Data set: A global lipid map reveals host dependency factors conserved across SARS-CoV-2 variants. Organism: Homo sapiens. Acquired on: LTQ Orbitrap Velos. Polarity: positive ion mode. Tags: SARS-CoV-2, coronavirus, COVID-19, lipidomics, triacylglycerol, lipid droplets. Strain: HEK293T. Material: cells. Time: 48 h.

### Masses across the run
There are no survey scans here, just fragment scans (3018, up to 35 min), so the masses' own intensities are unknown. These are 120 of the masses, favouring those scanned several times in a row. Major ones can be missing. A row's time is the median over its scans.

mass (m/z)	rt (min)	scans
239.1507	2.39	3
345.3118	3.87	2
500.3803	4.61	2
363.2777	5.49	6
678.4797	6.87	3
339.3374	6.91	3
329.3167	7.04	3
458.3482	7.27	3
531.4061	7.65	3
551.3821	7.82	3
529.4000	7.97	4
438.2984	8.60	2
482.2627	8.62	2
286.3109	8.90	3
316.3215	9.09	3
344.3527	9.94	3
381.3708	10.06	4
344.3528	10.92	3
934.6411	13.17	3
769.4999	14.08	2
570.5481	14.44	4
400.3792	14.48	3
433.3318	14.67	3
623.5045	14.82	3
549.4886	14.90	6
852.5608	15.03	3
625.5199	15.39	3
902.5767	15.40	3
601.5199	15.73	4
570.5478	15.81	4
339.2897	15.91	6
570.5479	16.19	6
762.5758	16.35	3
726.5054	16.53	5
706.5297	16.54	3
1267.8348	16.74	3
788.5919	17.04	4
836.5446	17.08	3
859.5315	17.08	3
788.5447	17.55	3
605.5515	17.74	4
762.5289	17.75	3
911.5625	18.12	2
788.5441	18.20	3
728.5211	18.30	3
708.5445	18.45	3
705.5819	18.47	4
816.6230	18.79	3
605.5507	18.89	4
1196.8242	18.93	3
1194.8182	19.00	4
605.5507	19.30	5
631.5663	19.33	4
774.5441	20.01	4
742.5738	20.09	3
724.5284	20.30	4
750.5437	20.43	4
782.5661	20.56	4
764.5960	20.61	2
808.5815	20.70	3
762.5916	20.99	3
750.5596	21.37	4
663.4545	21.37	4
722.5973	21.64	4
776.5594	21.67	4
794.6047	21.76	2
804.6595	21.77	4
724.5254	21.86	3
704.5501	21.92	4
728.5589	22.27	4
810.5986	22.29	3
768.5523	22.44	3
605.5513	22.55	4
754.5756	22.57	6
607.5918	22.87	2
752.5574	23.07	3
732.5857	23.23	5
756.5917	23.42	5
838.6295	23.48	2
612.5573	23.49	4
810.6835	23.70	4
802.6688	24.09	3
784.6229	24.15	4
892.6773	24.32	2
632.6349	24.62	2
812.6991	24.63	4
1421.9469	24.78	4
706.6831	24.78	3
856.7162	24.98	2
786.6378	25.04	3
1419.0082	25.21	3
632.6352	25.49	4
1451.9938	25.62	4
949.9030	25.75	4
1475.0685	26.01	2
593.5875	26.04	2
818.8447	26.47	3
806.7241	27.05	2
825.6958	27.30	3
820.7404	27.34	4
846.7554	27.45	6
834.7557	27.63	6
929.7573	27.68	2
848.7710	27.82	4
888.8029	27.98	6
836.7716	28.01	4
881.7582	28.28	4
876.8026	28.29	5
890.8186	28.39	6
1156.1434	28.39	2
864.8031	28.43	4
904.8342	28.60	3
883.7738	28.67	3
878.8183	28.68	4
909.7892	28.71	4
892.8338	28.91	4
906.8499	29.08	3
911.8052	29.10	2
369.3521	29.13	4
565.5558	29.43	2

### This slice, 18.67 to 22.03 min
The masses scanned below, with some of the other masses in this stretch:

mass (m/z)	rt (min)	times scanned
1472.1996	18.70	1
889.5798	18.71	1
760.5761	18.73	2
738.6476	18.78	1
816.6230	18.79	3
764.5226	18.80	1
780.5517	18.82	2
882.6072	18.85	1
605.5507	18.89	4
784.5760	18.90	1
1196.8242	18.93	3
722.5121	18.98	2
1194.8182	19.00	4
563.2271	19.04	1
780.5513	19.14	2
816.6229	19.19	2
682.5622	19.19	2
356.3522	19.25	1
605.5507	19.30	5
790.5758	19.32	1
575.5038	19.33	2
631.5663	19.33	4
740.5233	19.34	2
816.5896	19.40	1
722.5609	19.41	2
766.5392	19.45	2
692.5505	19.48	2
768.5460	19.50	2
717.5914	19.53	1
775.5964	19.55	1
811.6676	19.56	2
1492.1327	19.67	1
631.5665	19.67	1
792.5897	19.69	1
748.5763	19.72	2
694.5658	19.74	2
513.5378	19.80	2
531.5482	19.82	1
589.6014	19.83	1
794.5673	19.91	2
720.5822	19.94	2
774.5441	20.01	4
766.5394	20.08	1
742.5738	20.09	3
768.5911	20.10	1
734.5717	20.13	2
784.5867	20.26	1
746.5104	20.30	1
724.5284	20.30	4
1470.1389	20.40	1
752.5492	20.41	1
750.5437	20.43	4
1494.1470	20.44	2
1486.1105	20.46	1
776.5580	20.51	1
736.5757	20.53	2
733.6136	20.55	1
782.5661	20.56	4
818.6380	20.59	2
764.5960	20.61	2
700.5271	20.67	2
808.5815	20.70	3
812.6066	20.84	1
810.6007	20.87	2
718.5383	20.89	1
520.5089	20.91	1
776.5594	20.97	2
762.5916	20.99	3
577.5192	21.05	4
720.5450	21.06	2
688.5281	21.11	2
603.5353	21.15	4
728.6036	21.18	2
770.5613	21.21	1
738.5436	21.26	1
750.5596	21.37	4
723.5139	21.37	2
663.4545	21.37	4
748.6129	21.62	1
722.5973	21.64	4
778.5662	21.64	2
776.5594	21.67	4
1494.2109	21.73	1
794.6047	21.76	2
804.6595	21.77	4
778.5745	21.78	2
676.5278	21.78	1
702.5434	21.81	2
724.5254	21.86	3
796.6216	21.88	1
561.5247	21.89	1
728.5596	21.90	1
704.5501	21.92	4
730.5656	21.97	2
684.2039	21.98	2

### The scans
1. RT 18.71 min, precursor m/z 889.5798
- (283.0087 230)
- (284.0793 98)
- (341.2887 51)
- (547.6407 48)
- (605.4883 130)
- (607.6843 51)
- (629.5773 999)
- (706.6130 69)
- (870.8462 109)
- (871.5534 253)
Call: Ion formula probably C47H86O13P+. A better scan would help confirm this.

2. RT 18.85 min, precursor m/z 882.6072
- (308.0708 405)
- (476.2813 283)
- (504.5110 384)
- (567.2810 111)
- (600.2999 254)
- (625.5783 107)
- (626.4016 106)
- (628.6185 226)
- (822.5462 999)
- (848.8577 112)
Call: Ion formula probably C45H89NO13P+. Another ion of the same compound would help confirm this.

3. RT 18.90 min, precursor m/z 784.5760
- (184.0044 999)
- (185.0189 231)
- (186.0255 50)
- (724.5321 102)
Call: Ion formula probably C44H81NO8P+. What was isolated is the M+2 isotope of that ion.

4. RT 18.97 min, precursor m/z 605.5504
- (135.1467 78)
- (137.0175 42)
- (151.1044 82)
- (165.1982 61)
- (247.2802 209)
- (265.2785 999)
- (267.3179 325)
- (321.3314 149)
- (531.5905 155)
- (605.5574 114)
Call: The ion is C39H73O4+. A better scan would help confirm this. Some main peaks are unassigned, so the spectrum may be mixed.

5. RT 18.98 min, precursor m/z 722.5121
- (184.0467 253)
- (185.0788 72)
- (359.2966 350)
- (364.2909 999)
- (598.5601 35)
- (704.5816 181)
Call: Ion formula probably C41H73NO7P+. A better scan would help confirm this.

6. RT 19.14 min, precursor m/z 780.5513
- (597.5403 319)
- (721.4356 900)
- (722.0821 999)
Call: Ion formula probably C42H80NNaO8P+. Some main peaks are unassigned, so the spectrum may be mixed.

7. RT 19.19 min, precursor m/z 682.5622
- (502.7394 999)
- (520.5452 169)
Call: Reads as inorganic or metal-containing ion. A better scan would help confirm this.

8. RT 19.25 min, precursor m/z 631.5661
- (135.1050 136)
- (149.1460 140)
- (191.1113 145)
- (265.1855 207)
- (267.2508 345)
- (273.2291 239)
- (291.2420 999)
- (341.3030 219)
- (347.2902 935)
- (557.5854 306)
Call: Ion formula probably C41H75O4+. A better scan would help confirm this. Some main peaks are unassigned, so the spectrum may be mixed.

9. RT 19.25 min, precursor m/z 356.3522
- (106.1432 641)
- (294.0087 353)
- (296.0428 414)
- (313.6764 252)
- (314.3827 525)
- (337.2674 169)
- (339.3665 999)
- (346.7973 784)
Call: Ion formula probably C22H46NO2+. Some main peaks are unassigned, so the spectrum may be mixed.

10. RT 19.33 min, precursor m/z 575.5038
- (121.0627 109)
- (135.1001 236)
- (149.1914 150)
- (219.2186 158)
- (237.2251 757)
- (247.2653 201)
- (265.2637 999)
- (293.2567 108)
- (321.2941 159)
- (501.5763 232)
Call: Ion formula probably C37H67O4+. A better scan would help confirm this. Some main peaks are unassigned, so the spectrum may be mixed.

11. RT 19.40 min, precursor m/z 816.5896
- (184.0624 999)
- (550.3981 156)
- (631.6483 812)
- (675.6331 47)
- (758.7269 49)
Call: Ion formula probably C48H83NO7P+. A better scan would help confirm this. Some main peaks are unassigned, so the spectrum may be mixed.

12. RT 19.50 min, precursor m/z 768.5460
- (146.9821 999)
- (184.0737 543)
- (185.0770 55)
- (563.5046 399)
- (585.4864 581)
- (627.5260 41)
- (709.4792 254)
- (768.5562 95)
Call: Ion formula probably C43H77NO8P+. What was isolated is the M+2 isotope of that ion.

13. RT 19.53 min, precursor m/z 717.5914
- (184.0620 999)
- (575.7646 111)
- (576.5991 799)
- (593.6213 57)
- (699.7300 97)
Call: Tentatively the lipid PE-Cer 38:1;O2 (C40H81N2O6P, [M+H]+). A better scan would help confirm this.

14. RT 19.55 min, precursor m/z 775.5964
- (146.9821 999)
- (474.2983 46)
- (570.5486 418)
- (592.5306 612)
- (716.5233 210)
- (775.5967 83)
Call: Ion formula probably C42H84N2O8P+. A better scan would help confirm this.
Annotated peaks: 775.5967 C42H84N2O8P+ (precursor); 716.5233 C39H75NO8P+ (C3H9N lost); 592.5306 C37H70NO4+ (C5H14NO4P lost); 570.5486 C38H70N2O+•; 474.2983 C24H45NO6P+

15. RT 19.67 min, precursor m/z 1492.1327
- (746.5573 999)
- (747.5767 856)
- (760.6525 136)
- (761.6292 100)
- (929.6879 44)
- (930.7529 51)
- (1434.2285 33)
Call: Ion formula probably C82H161N2O16P2+. Another ion of the same compound would help confirm this. Some main peaks are unassigned, so the spectrum may be mixed.

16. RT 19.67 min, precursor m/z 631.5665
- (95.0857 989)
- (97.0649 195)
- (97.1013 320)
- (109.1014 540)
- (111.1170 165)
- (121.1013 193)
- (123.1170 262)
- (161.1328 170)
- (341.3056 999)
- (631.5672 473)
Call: Likely formula C41H76O5 ([M+H-H2O]+, ion C41H75O4+). Class: Glycerolipids.
Annotated peaks: 631.5672 C41H75O4+ (precursor); 341.3056 C21H41O3+; 161.1328 C12H17+; 123.1170 C9H15+; 121.1013 C9H13+; 111.1170 C8H15+; 109.1014 C8H13+; 97.1013 C7H13+; 97.0649 C6H9O+; 95.0857 C7H11+

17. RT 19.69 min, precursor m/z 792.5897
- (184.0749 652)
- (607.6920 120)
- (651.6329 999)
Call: Likely formula C46H82NO7P ([M+H]+, ion C46H83NO7P+).
Annotated peaks: 651.6329 C45H81NO+•

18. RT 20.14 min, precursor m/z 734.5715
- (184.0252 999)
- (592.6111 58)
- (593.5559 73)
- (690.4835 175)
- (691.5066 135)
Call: Tentatively the lipid PE 35:0 (C40H80NO8P, [M+H]+).
Annotated peaks: 184.0252 C7H6NO5+

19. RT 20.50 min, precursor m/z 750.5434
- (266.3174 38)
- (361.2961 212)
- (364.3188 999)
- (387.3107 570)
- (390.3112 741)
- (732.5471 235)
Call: Ion formula probably C43H77NO7P+. A better scan would help confirm this.

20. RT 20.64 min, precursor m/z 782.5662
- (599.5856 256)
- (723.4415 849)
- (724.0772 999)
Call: The ion is C42H82NNaO8P+. A better scan would help confirm this. Some main peaks are unassigned, so the spectrum may be mixed.

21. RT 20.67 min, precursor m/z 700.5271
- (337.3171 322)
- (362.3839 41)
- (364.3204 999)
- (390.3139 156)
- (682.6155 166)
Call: Ion formula probably C39H75NO7P+. A better scan would help confirm this.
Annotated peaks: 390.3139 C21H45NO3P+; 364.3204 C23H42NO2+

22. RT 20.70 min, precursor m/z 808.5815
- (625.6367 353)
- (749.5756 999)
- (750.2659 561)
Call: Ion formula probably C44H84NNaO8P+. Class: Glycerophospholipids. A better scan would help confirm this.
Annotated peaks: 749.5756 C44H80NO6P+•

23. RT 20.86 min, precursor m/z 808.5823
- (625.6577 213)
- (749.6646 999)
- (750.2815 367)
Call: Ion formula probably C44H84NNaO8P+. A better scan would help confirm this. Some main peaks are unassigned, so the spectrum may be mixed.

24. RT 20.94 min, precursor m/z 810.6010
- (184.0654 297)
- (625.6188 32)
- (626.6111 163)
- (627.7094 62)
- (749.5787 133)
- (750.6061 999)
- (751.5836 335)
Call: Ion formula probably C46H85NO8P+. A better scan would help confirm this.

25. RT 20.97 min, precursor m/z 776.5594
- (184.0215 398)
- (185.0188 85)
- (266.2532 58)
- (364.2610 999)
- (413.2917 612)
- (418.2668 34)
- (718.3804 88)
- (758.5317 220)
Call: Ion formula probably C45H79NO7P+. A better scan would help confirm this.

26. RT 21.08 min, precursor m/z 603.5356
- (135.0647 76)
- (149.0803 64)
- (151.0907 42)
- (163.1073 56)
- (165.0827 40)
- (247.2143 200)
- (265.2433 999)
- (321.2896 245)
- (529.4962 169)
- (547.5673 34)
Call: Ion formula probably C39H71O4+. A better scan would help confirm this. Some main peaks are unassigned, so the spectrum may be mixed.

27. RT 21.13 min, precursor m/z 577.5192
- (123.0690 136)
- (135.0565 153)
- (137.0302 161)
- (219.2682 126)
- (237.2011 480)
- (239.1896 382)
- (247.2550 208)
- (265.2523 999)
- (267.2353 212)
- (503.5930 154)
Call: Ion formula probably C37H69O4+. Some main peaks are unassigned, so the spectrum may be mixed.

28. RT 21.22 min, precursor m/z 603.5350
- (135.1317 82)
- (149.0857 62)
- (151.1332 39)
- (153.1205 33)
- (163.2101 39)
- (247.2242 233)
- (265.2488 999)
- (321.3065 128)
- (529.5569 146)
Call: Ion formula probably C39H71O4+. Some main peaks are unassigned, so the spectrum may be mixed.

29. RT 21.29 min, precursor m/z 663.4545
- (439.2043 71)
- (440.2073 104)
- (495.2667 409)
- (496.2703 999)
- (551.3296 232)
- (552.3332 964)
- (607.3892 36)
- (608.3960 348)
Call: Likely Tris(2,4-di-tert-butylphenyl)phosphate, CC(C)(C)c1ccc(OP(=O)(Oc2ccc(C(C)(C)C)cc2C(C)(C)C)Oc2ccc(C(C)(C)C)cc2C(C)(C)C)c(C(C)(C)C)c1 (C42H63O4P, [M+H]+).

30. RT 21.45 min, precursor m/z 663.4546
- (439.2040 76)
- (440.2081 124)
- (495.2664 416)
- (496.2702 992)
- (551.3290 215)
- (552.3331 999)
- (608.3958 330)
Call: Likely Tris(2,4-di-tert-butylphenyl)phosphate, CC(C)(C)c1ccc(OP(=O)(Oc2ccc(C(C)(C)C)cc2C(C)(C)C)Oc2ccc(C(C)(C)C)cc2C(C)(C)C)c(C(C)(C)C)c1 (C42H63O4P, [M+H]+).

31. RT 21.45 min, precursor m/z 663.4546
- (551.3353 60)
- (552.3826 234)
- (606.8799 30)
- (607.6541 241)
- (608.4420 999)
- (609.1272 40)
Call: The ion is C42H64O4P+. A better scan would help confirm this. Some main peaks are unassigned, so the spectrum may be mixed.

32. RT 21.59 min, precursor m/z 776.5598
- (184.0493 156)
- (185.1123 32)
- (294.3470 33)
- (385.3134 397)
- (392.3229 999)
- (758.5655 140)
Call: Ion formula probably C45H79NO7P+. A better scan would help confirm this.

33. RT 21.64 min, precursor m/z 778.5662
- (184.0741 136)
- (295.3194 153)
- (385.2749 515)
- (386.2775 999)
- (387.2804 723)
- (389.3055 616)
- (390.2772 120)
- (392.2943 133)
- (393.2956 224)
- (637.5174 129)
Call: Ion formula probably C45H79NO7P+. What was isolated is the M+2 isotope of that ion.

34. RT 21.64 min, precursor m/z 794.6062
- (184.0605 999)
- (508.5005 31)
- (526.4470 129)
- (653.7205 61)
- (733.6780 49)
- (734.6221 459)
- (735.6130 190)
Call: Ion formula probably C46H85NO7P+. Class: Glycerophospholipids.
Annotated peaks: 184.0605 C8H10NO4+

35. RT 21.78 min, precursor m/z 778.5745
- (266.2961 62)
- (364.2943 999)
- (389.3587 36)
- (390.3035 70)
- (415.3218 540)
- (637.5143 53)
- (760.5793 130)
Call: Ion formula probably C45H81NO7P+.

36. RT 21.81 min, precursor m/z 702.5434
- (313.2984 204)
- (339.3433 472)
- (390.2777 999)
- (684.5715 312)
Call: Likely formula C39H76NO7P ([M+H]+, ion C39H77NO7P+). Class: Glycerophospholipids.
Annotated peaks: 390.2777 C20H41NO4P+

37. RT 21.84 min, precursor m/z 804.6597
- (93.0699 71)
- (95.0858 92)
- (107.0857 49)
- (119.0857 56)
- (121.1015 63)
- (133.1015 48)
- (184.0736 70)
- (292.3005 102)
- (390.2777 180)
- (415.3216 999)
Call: Small ions: 121.1015 C9H13+, 119.0857 C9H11+, 95.0858 C7H11+, 93.0699 C7H9+. No confident formula. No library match.

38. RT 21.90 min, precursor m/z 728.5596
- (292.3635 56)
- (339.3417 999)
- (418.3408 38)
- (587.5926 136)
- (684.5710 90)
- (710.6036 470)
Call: Ion formula probably C41H79NO7P+. A better scan would help confirm this. Some main peaks are unassigned, so the spectrum may be mixed.

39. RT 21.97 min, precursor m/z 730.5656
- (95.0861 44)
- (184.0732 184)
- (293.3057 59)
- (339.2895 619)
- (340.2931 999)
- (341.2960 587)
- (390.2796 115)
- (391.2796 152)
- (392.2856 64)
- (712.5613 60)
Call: Ion formula probably C41H79NO7P+. What was isolated is the M+2 isotope of that ion.

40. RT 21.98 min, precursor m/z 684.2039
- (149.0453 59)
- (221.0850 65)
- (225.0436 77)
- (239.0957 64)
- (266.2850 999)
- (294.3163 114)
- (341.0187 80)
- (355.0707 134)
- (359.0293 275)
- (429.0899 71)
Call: Reads as siloxane background ion.

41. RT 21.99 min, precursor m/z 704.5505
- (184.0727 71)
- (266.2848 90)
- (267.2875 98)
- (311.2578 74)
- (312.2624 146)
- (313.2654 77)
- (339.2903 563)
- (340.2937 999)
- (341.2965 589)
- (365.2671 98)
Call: No confident formula. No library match.

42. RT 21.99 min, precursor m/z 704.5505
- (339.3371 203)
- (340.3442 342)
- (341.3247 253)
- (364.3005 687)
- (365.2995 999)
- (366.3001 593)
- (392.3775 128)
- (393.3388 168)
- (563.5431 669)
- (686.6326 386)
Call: Ion formula probably C39H77NO7P+. What was isolated is the M+2 isotope of that ion.

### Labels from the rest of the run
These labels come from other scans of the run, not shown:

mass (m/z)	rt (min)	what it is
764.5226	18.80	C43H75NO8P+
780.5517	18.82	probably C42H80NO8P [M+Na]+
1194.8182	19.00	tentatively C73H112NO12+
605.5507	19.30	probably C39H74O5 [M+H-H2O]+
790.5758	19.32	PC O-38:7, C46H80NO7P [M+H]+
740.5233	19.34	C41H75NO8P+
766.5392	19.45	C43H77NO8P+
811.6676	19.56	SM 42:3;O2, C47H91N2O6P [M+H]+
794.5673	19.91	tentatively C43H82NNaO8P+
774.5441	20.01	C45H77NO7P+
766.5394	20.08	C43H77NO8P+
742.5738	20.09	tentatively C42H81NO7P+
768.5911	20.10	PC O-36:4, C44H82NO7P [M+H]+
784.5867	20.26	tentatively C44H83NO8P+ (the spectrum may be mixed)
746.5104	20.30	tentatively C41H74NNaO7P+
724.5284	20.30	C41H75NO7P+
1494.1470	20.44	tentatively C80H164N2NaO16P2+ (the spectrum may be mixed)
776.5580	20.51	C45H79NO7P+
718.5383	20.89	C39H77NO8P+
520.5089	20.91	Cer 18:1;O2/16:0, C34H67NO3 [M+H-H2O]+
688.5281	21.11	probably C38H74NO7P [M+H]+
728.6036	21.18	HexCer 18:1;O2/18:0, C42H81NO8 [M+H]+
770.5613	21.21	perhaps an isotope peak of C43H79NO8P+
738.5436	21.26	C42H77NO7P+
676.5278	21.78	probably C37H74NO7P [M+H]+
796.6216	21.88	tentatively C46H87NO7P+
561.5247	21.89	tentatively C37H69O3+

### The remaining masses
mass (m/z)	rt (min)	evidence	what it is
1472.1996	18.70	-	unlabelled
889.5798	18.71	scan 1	tentatively C47H86O13P+
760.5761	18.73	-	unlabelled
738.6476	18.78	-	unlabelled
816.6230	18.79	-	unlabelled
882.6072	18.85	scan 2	tentatively C45H89NO13P+
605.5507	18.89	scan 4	probably C39H73O4+ (the spectrum may be mixed)
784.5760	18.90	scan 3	perhaps an isotope peak of C44H81NO8P+
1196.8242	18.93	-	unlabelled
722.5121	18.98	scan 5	tentatively C41H73NO7P+
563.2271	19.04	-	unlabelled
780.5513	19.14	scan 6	tentatively C42H80NNaO8P+ (the spectrum may be mixed)
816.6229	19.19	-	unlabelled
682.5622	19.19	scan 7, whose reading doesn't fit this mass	unlabelled
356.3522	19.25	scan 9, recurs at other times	tentatively C22H46NO2+ (the spectrum may be mixed) (perhaps background, or a peak's tail)
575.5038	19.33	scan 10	tentatively C37H67O4+ (the spectrum may be mixed)
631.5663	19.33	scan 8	tentatively C41H75O4+ (the spectrum may be mixed)
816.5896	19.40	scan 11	tentatively C48H83NO7P+ (the spectrum may be mixed)
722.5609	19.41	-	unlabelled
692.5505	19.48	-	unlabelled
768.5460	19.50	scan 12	perhaps an isotope peak of C43H77NO8P+
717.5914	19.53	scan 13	tentatively PE-Cer 38:1;O2, C40H81N2O6P [M+H]+
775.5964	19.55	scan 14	tentatively C42H84N2O8P+
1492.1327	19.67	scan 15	tentatively C82H161N2O16P2+ (the spectrum may be mixed)
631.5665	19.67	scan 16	probably C41H76O5 [M+H-H2O]+
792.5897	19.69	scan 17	probably C46H82NO7P [M+H]+
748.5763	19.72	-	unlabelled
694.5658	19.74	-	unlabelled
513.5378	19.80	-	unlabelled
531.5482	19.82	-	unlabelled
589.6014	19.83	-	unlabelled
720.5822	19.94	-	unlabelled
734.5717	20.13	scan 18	tentatively PE 35:0, C40H80NO8P [M+H]+
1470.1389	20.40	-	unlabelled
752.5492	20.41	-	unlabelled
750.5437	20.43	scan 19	tentatively C43H77NO7P+
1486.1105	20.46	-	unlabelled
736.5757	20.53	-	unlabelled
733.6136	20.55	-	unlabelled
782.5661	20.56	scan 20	probably C42H82NNaO8P+ (the spectrum may be mixed)
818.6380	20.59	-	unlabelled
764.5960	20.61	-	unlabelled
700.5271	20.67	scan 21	tentatively C39H75NO7P+
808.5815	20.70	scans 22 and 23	tentatively C44H84NNaO8P+
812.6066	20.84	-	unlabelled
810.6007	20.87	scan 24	tentatively C46H85NO8P+
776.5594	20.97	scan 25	tentatively C45H79NO7P+
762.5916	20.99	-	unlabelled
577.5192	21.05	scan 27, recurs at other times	tentatively C37H69O4+ (the spectrum may be mixed) (perhaps background, or a peak's tail)
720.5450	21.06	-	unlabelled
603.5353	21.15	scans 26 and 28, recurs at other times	tentatively C39H71O4+ (the spectrum may be mixed) (perhaps background, or a peak's tail)
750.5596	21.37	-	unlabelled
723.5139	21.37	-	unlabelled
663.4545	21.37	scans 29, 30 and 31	likely Tris(2,4-di-tert-butylphenyl)phosphate, C42H63O4P [M+H]+, usually a lab contaminant
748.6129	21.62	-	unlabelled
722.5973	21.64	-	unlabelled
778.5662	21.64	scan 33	perhaps an isotope peak of C45H79NO7P+
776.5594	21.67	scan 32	tentatively C45H79NO7P+
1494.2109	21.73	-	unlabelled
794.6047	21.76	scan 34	tentatively C46H85NO7P+
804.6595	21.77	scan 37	unlabelled
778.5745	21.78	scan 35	tentatively C45H81NO7P+
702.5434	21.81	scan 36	probably C39H76NO7P [M+H]+
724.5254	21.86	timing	probably [M+Na]+ of the molecule that gives 702.5434 (C39H76NO7P)
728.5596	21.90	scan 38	tentatively C41H79NO7P+ (the spectrum may be mixed)
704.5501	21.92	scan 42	perhaps an isotope peak of C39H77NO7P+
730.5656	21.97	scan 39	perhaps an isotope peak of C41H79NO7P+
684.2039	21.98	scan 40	probably a siloxane background ion

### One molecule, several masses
- At 21.81 min, 2 masses probably come from one molecule, C39H76NO7P: 702.5434 [M+H]+ and 724.5254 [M+Na]+.